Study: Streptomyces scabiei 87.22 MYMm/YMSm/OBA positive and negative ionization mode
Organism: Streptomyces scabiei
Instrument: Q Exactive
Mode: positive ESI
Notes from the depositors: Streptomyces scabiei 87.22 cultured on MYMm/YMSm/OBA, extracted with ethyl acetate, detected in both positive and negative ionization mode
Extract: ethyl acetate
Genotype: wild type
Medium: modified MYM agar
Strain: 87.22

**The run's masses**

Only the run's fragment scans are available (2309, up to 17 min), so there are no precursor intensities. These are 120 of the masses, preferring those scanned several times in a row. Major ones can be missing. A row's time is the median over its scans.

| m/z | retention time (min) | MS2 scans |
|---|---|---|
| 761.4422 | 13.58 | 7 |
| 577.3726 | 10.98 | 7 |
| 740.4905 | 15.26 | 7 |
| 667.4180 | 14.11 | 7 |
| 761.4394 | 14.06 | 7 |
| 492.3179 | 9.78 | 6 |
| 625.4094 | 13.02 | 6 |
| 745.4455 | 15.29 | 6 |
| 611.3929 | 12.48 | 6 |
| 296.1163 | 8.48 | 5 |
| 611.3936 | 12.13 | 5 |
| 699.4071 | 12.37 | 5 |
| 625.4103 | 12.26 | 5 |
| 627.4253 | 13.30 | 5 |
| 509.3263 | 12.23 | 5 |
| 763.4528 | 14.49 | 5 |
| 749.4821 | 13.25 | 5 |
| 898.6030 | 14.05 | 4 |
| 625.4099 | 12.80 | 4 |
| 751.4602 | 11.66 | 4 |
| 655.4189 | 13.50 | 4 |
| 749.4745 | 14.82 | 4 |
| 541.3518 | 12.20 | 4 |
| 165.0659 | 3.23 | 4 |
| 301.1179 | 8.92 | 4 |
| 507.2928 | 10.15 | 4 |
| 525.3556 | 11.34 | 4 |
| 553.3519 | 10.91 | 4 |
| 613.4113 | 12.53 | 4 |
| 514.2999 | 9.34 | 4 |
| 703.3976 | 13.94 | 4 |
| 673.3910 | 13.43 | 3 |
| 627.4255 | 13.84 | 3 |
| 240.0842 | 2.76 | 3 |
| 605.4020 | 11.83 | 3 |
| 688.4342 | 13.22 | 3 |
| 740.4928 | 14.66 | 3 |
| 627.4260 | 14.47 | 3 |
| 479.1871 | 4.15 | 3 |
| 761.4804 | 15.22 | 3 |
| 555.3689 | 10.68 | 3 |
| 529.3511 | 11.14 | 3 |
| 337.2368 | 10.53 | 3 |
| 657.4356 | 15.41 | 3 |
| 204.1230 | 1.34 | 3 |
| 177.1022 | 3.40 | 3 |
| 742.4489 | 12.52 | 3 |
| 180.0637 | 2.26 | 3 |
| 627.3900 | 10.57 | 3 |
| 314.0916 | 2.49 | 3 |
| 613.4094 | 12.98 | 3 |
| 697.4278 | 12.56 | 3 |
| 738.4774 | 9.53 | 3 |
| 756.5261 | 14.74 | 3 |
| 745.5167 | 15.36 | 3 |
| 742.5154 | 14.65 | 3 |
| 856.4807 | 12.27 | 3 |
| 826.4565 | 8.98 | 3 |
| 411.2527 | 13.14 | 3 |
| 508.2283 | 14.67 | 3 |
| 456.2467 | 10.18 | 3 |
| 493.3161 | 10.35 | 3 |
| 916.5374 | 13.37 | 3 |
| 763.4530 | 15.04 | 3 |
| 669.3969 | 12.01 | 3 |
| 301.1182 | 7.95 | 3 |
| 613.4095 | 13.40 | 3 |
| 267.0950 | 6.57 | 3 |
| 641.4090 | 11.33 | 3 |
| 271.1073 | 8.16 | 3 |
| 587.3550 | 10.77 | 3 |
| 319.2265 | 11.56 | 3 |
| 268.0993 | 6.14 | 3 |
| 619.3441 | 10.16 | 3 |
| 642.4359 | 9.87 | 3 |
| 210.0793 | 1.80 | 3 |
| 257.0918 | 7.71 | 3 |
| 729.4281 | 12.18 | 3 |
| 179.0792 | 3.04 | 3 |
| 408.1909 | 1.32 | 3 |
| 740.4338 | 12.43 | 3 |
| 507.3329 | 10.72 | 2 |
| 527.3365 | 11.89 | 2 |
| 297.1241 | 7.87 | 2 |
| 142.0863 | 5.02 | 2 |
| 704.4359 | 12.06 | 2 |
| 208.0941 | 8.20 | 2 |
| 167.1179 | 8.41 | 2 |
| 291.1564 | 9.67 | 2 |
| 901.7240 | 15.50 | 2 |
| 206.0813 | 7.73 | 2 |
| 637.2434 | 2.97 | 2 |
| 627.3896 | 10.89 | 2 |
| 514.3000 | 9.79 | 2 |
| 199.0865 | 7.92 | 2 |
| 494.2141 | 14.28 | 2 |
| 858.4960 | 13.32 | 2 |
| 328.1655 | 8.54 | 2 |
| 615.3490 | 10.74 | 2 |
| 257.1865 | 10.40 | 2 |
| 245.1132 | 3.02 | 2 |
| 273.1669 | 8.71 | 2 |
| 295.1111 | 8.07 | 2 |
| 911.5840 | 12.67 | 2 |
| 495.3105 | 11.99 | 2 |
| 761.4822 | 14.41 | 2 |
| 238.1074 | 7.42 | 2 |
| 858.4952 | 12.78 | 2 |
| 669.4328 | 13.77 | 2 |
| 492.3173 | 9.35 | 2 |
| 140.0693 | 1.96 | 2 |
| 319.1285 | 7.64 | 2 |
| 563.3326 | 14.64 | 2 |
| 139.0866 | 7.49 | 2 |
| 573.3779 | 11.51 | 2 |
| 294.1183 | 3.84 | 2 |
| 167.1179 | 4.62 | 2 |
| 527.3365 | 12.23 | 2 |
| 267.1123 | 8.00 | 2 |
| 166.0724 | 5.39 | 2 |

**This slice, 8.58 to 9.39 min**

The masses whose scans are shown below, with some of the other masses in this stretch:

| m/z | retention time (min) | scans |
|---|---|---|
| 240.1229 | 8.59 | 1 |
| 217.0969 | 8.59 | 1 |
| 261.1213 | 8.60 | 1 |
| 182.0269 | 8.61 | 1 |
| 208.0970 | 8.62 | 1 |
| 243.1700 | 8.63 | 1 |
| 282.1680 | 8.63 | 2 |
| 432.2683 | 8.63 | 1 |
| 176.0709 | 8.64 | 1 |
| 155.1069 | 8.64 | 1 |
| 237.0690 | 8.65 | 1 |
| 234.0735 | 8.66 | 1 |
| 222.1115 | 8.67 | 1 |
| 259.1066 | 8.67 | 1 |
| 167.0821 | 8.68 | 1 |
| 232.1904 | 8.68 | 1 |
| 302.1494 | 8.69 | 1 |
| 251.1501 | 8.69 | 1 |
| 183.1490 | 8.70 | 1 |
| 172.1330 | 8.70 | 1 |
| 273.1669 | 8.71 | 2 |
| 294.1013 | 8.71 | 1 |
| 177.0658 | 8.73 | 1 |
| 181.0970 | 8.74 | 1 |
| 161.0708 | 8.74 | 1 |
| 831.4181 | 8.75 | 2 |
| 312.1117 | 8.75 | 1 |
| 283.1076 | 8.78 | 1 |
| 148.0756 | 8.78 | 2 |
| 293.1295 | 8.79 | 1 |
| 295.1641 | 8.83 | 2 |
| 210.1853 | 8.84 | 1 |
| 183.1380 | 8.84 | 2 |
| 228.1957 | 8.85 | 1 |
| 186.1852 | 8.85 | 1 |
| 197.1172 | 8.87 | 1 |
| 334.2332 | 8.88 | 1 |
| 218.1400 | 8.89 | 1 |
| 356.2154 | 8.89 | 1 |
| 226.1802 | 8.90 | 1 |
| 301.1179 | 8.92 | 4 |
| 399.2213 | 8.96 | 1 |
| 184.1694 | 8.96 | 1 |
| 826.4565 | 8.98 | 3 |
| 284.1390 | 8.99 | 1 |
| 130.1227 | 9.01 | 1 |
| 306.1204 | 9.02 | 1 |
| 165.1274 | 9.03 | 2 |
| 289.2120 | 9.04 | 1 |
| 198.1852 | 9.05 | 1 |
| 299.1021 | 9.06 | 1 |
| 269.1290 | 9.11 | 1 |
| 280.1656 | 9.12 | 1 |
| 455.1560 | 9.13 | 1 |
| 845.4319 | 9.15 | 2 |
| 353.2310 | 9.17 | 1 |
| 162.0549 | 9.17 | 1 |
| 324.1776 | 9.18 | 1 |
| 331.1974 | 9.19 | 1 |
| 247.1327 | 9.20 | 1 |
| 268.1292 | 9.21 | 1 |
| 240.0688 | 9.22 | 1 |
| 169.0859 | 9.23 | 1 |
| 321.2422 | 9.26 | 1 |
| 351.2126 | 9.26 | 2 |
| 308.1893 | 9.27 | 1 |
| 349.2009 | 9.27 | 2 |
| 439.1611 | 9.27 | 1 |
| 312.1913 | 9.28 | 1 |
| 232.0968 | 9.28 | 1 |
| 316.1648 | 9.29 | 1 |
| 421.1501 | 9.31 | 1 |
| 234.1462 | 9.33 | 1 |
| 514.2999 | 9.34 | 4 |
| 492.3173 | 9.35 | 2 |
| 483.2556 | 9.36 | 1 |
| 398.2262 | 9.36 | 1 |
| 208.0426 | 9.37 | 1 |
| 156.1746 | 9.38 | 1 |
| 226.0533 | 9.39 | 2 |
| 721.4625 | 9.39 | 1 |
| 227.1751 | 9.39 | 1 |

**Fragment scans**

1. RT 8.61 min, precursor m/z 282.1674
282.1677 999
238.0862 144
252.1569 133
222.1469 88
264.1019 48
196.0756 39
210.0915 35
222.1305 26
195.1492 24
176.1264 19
Losses from the precursor: CH2O to 252.1569, C2H4O2 to 222.1469. No confident formula. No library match.

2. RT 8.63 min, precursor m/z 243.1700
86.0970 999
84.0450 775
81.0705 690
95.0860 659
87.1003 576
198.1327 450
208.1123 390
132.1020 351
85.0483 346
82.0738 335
Small ions: 132.1020 C6H14NO2+, 95.0860 C7H11+, 86.0970 C5H12N+, 84.0450 C4H6NO+. Often a marker: 86.0970 (leucine or isoleucine immonium), 84.0450 (glutamate or glutamine fragment); isomers are possible. No confident formula. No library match.

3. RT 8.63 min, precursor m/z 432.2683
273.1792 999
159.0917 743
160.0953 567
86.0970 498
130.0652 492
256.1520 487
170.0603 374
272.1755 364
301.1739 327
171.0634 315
Small ions: 159.0917 C10H11N2+, 130.0652 C9H8N+, 86.0970 C5H12N+. Often a marker: 159.0917 (tryptophan immonium), 130.0652 (indole methylene), 86.0970 (leucine or isoleucine immonium); isomers are possible. No confident formula. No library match.

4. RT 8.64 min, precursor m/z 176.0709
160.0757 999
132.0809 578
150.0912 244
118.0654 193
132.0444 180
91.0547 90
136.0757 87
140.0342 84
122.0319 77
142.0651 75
The ion is C10H10NO2+.

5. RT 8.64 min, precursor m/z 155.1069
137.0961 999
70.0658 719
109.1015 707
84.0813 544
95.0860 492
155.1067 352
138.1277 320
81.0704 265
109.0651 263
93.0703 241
Losses from the precursor: H2O to 137.0961, CH2O2 to 109.1015, C2H6O to 109.0651, C2H4O2 to 95.0860. Small ions: 137.0961 C9H13O+, 109.1015 C8H13+, 109.0651 C7H9O+, 95.0860 C7H11+, 93.0703 C7H9+, 84.0813 C5H10N+, 81.0704 C6H9+. Often a marker: 84.0813 (lysine or pipecolate immonium); isomers are possible. No confident formula. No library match.

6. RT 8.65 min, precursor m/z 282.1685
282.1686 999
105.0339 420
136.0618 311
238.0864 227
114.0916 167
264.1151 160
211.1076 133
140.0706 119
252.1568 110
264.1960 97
Small ions: 140.0706 C7H10NO2+, 136.0618 C5H6N5+, 114.0916 C6H12NO+. Often a marker: 136.0618 (protonated adenine); isomers are possible. No confident formula. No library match.

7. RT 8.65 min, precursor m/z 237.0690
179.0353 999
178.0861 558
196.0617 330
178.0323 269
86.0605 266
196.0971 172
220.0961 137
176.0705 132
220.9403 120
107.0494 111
Small ions: 107.0494 C7H7O+, 86.0605 C4H8NO+. No confident formula. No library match.

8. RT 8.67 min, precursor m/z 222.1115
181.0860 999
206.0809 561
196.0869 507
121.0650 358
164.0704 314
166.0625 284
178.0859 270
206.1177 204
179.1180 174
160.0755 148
Small ions: 160.0755 C10H10NO+, 121.0650 C8H9O+. No confident formula. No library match.

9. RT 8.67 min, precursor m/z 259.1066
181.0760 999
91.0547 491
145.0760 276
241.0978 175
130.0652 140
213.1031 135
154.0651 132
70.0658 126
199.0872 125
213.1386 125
Best ion formula, uncertain: C14H15N2O3+.
Peak assignments:
  70.0658: C4H8N+ loss of C10H7NO3
  91.0547: C7H7+ loss of C7H8N2O3
  130.0652: C9H8N+ loss of C5H7NO3
  145.0760: C9H9N2+ loss of C5H6O3
  154.0651: C11H8N+ loss of C3H7NO3
  181.0760: C12H9N2+ loss of C2H6O3
  199.0872: C12H11N2O+ loss of C2H4O2
  213.1031: C13H13N2O+ loss of CH2O2
  241.0978: C14H13N2O2+ loss of H2O

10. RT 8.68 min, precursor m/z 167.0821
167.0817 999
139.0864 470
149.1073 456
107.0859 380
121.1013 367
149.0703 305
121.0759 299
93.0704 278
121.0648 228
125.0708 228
C8H11N2O2+; most likely C8H10N2O2 as [M+H]+. No structure assigned.
Peak assignments:
  93.0704: C7H9+ loss of CH2N2O2
  121.0759: C7H9N2+ loss of CH2O2
  125.0708: C6H9N2O+ loss of C2H2O
  139.0864: C7H11N2O+ loss of CO
  149.0703: C8H9N2O+ loss of H2O
  167.0817: C8H11N2O2+ (precursor)

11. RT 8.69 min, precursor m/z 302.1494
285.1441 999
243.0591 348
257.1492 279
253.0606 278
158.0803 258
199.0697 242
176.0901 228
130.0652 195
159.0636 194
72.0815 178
Small ions: 130.0652 C9H8N+. Often a marker: 130.0652 (indole methylene); isomers are possible. No confident formula. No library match.

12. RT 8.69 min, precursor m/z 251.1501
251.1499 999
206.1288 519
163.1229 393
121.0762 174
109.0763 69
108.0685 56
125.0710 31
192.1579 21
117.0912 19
Losses from the precursor: CH3NO to 206.1288. Candidate ion formulas, none certain: C12H19N4O2+, score 0.80. If C12H19N4O2+: fragments: 206.1288 C11H16N3O+, 163.1229 C10H15N2+, 125.0710 C6H9N2O+, 121.0762 C7H9N2+, 109.0763 C6H9N2+. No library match.

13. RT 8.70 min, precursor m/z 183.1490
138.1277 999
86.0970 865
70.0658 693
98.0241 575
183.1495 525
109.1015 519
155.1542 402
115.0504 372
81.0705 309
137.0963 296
Best ion formula, uncertain: C10H19N2O+. A better scan would help confirm this.
Peak assignments:
  70.0658: C4H8N+ loss of C6H11NO
  81.0705: C6H9+ loss of C4H10N2O
  86.0970: C5H12N+ loss of C5H7NO
  109.1015: C8H13+ loss of C2H6N2O
  137.0963: C9H13O+ loss of CH6N2
  138.1277: C9H16N+ loss of CH3NO
  155.1542: C9H19N2+ loss of CO
  183.1495: C10H19N2O+ (precursor)

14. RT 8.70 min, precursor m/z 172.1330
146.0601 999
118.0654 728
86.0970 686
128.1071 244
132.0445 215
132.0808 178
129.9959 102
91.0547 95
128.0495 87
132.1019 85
The ion is C9H18NO2+. Much of the strong signal is not assigned to this ion.

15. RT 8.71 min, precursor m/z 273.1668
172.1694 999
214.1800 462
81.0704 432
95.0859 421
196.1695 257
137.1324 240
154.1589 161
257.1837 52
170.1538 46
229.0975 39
Small ions: 154.1589 C10H20N+, 137.1324 C10H17+, 95.0859 C7H11+, 81.0704 C6H9+. No confident formula. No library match.

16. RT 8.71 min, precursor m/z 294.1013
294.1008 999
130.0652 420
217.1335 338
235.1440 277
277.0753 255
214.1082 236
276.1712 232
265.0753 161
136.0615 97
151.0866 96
Losses from the precursor: NH3 to 277.0753. Small ions: 151.0866 C8H11N2O+, 136.0615 C5H6N5+, 130.0652 C9H8N+. Often a marker: 136.0615 (protonated adenine), 130.0652 (indole methylene); isomers are possible. No confident formula. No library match.

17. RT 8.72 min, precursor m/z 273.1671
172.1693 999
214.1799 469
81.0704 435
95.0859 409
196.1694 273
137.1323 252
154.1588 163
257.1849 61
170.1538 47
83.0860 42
Small ions: 154.1588 C10H20N+, 137.1323 C10H17+, 95.0859 C7H11+, 81.0704 C6H9+. No confident formula. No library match.

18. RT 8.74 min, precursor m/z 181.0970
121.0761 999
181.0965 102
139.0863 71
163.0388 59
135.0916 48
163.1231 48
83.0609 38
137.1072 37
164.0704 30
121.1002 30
The ion is C9H13N2O2+. Possibly formed in the source.
Peak assignments:
  121.0761: C7H9N2+ loss of C2H4O2
  135.0916: C8H11N2+ loss of CH2O2
  139.0863: C7H11N2O+ loss of C2H2O
  181.0965: C9H13N2O2+ (precursor)

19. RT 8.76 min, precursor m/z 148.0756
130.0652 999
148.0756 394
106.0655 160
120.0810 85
C9H10NO+; most likely C9H9NO as [M+H]+. No structure assigned.
Peak assignments:
  106.0655: C7H8N+ loss of C2H2O
  120.0810: C8H10N+ loss of CO
  130.0652: C9H8N+ loss of H2O
  148.0756: C9H10NO+ (precursor)

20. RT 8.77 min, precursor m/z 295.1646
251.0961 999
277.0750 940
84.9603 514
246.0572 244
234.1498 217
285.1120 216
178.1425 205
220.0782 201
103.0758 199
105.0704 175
Small ions: 105.0704 C8H9+, 103.0758 C5H11O2+. No confident formula. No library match.

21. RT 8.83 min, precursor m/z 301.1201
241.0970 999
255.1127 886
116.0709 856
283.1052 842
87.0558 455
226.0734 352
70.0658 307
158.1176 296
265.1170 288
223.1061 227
Small ions: 158.1176 C8H16NO2+, 116.0709 C5H10NO2+, 87.0558 C3H7N2O+. No confident formula. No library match.

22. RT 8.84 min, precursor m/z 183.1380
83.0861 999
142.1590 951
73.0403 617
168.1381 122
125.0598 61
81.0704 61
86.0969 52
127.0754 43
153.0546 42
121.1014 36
C11H19O2+; most likely C11H18O2 as [M+H]+. No structure assigned. Much of the strong signal is not assigned to this ion.

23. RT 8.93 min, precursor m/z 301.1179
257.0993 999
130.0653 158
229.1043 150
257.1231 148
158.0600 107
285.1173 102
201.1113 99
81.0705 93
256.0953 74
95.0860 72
The ion is C16H17N2O4+. A better scan would help confirm this. Much of the strong signal is not assigned to this ion.

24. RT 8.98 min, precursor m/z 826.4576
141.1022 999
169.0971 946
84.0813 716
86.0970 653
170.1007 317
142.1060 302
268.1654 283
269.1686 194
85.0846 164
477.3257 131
Small ions: 169.0971 C8H13N2O2+, 141.1022 C7H13N2O+, 86.0970 C5H12N+, 84.0813 C5H10N+. Often a marker: 86.0970 (leucine or isoleucine immonium), 84.0813 (lysine or pipecolate immonium); isomers are possible. No confident formula. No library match.

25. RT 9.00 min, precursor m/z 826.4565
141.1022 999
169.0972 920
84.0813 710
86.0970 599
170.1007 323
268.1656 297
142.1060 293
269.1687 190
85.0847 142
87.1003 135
Small ions: 169.0972 C8H13N2O2+, 141.1022 C7H13N2O+, 86.0970 C5H12N+, 84.0813 C5H10N+. Often a marker: 86.0970 (leucine or isoleucine immonium), 84.0813 (lysine or pipecolate immonium); isomers are possible. No confident formula. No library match.

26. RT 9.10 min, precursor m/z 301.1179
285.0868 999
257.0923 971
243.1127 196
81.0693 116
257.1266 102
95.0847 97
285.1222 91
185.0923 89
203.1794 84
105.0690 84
C16H17N2O4+; most likely C16H16N2O4 as [M+H]+. No structure assigned. A better scan would help confirm this.
Candidates for C16H16N2O4 [M+H]+, with the chance of each:
  C=CC1=C(C)C(=CC2=NC(=O)C(CCC(=O)O)=C2C)NC1=O, p=0.13
  not listed, p=0.87
Peak assignments:
  81.0693: C6H9+
  95.0847: C7H11+
  185.0923: C8H13N2O3+ loss of C8H4O
  243.1127: C14H15N2O2+ loss of C2H2O2
  257.0923: C14H13N2O3+ loss of C2H4O
  285.0868: C15H13N2O4+ loss of CH4

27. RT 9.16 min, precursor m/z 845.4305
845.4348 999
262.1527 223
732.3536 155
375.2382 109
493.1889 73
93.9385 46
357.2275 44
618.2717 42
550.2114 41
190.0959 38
No confident formula. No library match.

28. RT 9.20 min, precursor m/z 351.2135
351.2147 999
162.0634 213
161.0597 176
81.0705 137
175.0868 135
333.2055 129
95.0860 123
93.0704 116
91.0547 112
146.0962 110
Small ions: 146.0962 C10H12N+, 95.0860 C7H11+, 93.0704 C7H9+, 91.0547 C7H7+, 81.0705 C6H9+. Often a marker: 91.0547 (benzyl or tropylium); isomers are possible. No confident formula. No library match.

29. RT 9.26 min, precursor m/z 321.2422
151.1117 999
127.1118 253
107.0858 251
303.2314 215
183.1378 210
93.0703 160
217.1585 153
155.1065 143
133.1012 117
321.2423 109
The ion is C20H33O3+.
Peak assignments:
  93.0703: C7H9+
  107.0858: C8H11+
  127.1118: C8H15O+ loss of C12H18O2
  133.1012: C10H13+ loss of C10H20O3
  151.1117: C10H15O+ loss of C10H18O2
  155.1065: C9H15O2+ loss of C11H18O
  183.1378: C11H19O2+ loss of C9H14O
  217.1585: C15H21O+ loss of C5H12O2
  303.2314: C20H31O2+ loss of H2O
  321.2423: C20H33O3+ (precursor)

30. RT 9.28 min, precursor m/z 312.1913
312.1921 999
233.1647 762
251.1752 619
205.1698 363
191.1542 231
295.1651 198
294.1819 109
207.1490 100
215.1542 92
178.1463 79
The ion is C15H26N3O4+.
Peak assignments:
  178.1463: C11H18N2+•
  191.1542: C12H19N2+ loss of C3H7NO4
  205.1698: C13H21N2+ loss of C2H5NO4
  207.1490: C12H19N2O+ loss of C3H7NO3
  215.1542: C14H19N2+
  233.1647: C14H21N2O+ loss of CH5NO3
  251.1752: C14H23N2O2+ loss of CH3NO2
  294.1819: C15H24N3O3+ loss of H2O
  295.1651: C15H23N2O4+ loss of NH3
  312.1921: C15H26N3O4+ (precursor)

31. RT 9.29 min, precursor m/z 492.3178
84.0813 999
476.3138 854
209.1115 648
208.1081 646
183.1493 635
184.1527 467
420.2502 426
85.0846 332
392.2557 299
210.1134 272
Small ions: 84.0813 C5H10N+. Often a marker: 84.0813 (lysine or pipecolate immonium); isomers are possible. No confident formula. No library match.

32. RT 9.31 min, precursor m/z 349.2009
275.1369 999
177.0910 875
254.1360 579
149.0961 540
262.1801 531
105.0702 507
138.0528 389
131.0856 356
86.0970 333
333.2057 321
Small ions: 149.0961 C10H13O+, 131.0856 C10H11+, 105.0702 C8H9+, 86.0970 C5H12N+. Often a marker: 86.0970 (leucine or isoleucine immonium); isomers are possible. No confident formula. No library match.

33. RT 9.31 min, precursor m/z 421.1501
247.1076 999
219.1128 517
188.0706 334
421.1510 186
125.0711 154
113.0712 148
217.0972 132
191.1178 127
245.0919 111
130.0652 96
C22H20N4O5, [M+H]+, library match (level 2). SMILES CN1C(=O)C(Cc2c[nH]c3cccc([N+](=O)[O-])c23)N(C)C(=O)C1=Cc1cccc(O)c1.
Peak assignments:
  113.0712: C5H9N2O+
  125.0711: C6H9N2O+
  130.0652: C9H8N+ indolylmethyl (quinolinium)
  188.0706: C11H10NO2+
  191.1178: C11H15N2O+
  217.0972: C12H13N2O2+
  219.1128: C12H15N2O2+
  245.0919: C13H13N2O3+ from *C1C(=O)N(C)C(=Cc2cccc(O)c2)C(=O)N1C
  247.1076: C13H15N2O3+ from *C1C(=O)N(C)C(=Cc2cccc(O)c2)C(=O)N1C
  421.1510: C22H21N4O5+ (precursor)

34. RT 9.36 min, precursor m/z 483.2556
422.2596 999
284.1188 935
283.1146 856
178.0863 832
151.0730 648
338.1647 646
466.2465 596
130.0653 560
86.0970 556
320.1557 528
Level 4: C22H36FN6O3S+.
Peak assignments:
  86.0970: C5H12N+
  130.0653: C9H8N+
  178.0863: C10H12NO2+
  283.1146: C11H16FN6S+
  338.1647: C15H24N5O2S+ loss of C7H12FNO
  422.2596: C21H36N5O2S+ loss of CFNO

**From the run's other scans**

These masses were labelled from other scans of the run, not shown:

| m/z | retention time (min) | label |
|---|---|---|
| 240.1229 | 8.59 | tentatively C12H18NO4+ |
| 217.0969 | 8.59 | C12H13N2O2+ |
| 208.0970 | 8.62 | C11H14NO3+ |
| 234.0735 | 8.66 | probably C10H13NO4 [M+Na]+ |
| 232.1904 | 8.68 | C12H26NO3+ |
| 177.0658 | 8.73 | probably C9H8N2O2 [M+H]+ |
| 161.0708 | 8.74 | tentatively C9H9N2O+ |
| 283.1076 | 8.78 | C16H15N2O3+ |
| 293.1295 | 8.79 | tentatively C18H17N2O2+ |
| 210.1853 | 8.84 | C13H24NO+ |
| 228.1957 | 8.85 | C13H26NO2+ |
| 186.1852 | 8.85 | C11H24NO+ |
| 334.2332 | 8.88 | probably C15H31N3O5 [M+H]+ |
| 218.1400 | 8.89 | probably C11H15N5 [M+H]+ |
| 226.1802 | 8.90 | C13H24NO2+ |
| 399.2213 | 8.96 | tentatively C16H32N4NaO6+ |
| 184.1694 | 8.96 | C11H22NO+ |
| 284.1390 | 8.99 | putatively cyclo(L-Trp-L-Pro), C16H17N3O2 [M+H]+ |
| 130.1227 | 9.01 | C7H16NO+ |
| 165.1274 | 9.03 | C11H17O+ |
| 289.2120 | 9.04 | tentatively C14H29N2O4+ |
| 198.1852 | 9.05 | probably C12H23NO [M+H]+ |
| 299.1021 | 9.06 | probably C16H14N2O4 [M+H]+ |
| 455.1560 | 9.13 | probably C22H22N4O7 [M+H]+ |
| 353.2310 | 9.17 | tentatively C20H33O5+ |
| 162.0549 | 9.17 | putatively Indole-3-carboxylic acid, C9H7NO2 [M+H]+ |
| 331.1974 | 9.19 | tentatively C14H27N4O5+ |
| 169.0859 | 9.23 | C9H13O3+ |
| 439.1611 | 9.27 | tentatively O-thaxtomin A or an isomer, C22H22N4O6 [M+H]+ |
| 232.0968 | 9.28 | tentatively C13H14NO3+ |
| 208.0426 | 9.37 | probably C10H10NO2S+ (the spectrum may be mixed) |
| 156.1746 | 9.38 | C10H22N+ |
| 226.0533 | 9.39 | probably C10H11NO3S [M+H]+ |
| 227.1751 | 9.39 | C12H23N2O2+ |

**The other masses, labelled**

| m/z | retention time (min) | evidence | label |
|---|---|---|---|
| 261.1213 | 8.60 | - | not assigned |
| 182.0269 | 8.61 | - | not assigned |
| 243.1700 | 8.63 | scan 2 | not assigned |
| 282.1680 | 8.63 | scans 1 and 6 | not assigned |
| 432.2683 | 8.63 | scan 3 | not assigned |
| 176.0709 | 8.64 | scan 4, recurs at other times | probably C10H10NO2+ (perhaps background, or a peak's tail) |
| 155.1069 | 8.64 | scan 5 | not assigned |
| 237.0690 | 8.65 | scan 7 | not assigned |
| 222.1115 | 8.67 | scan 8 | not assigned |
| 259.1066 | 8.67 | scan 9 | tentatively C14H15N2O3+ |
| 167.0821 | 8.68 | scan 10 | probably C8H10N2O2 [M+H]+ |
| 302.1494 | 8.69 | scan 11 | not assigned |
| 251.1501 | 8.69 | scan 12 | not assigned |
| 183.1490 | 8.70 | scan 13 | tentatively C10H19N2O+ |
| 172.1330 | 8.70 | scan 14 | probably C9H18NO2+ (the spectrum may be mixed) |
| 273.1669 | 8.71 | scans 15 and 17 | not assigned |
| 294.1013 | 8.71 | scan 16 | not assigned |
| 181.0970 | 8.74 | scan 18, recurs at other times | C9H13N2O2+ (perhaps background, or a peak's tail) |
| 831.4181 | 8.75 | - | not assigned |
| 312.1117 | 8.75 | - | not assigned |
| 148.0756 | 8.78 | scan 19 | probably C9H9NO [M+H]+ |
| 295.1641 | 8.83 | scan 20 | not assigned |
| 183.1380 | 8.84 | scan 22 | probably C11H18O2 [M+H]+ (the spectrum may be mixed) |
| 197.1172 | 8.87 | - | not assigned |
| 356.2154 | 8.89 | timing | probably [M+Na]+ of the molecule that gives 334.2332 (C15H31N3O5) |
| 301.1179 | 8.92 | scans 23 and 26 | probably C16H16N2O4 [M+H]+ |
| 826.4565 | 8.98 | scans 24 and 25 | not assigned |
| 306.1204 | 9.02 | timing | probably [M+Na]+ of the molecule that gives 284.1390 (putatively cyclo(L-Trp-L-Pro)) |
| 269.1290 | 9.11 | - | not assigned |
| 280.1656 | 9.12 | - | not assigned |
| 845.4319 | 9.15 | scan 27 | not assigned |
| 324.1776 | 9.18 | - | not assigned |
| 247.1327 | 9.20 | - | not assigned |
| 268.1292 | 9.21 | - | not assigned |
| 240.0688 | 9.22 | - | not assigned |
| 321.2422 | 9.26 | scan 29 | C20H33O3+ |
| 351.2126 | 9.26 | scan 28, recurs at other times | not assigned (perhaps background, or a peak's tail) |
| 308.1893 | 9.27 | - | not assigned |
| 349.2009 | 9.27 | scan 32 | not assigned |
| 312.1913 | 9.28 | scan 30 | C15H26N3O4+ |
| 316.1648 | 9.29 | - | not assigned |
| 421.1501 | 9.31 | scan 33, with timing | putatively CN1C(=O)C(Cc2c[nH]c3cccc([N+](=O)[O-])c23)N(C)C(=O)C1=Cc1cccc(O)c1, C22H20N4O5 [M+H]+, though it may just be [M+H-H2O]+ of the molecule that gives 439.1611 (tentatively O-thaxtomin A or an isomer) |
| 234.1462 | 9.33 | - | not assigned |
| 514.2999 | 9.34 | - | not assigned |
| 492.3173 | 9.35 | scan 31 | not assigned |
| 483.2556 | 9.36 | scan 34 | C22H36FN6O3S+ |
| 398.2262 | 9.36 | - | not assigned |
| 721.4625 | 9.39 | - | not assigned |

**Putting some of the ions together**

- At 8.88 min, 2 masses probably come from one molecule, C15H31N3O5: 334.2332 [M+H]+ and 356.2154 [M+Na]+.
- At 8.99 min, 2 masses probably come from one molecule, putatively cyclo(L-Trp-L-Pro) (C16H17N3O2): 284.1390 [M+H]+ and 306.1204 [M+Na]+.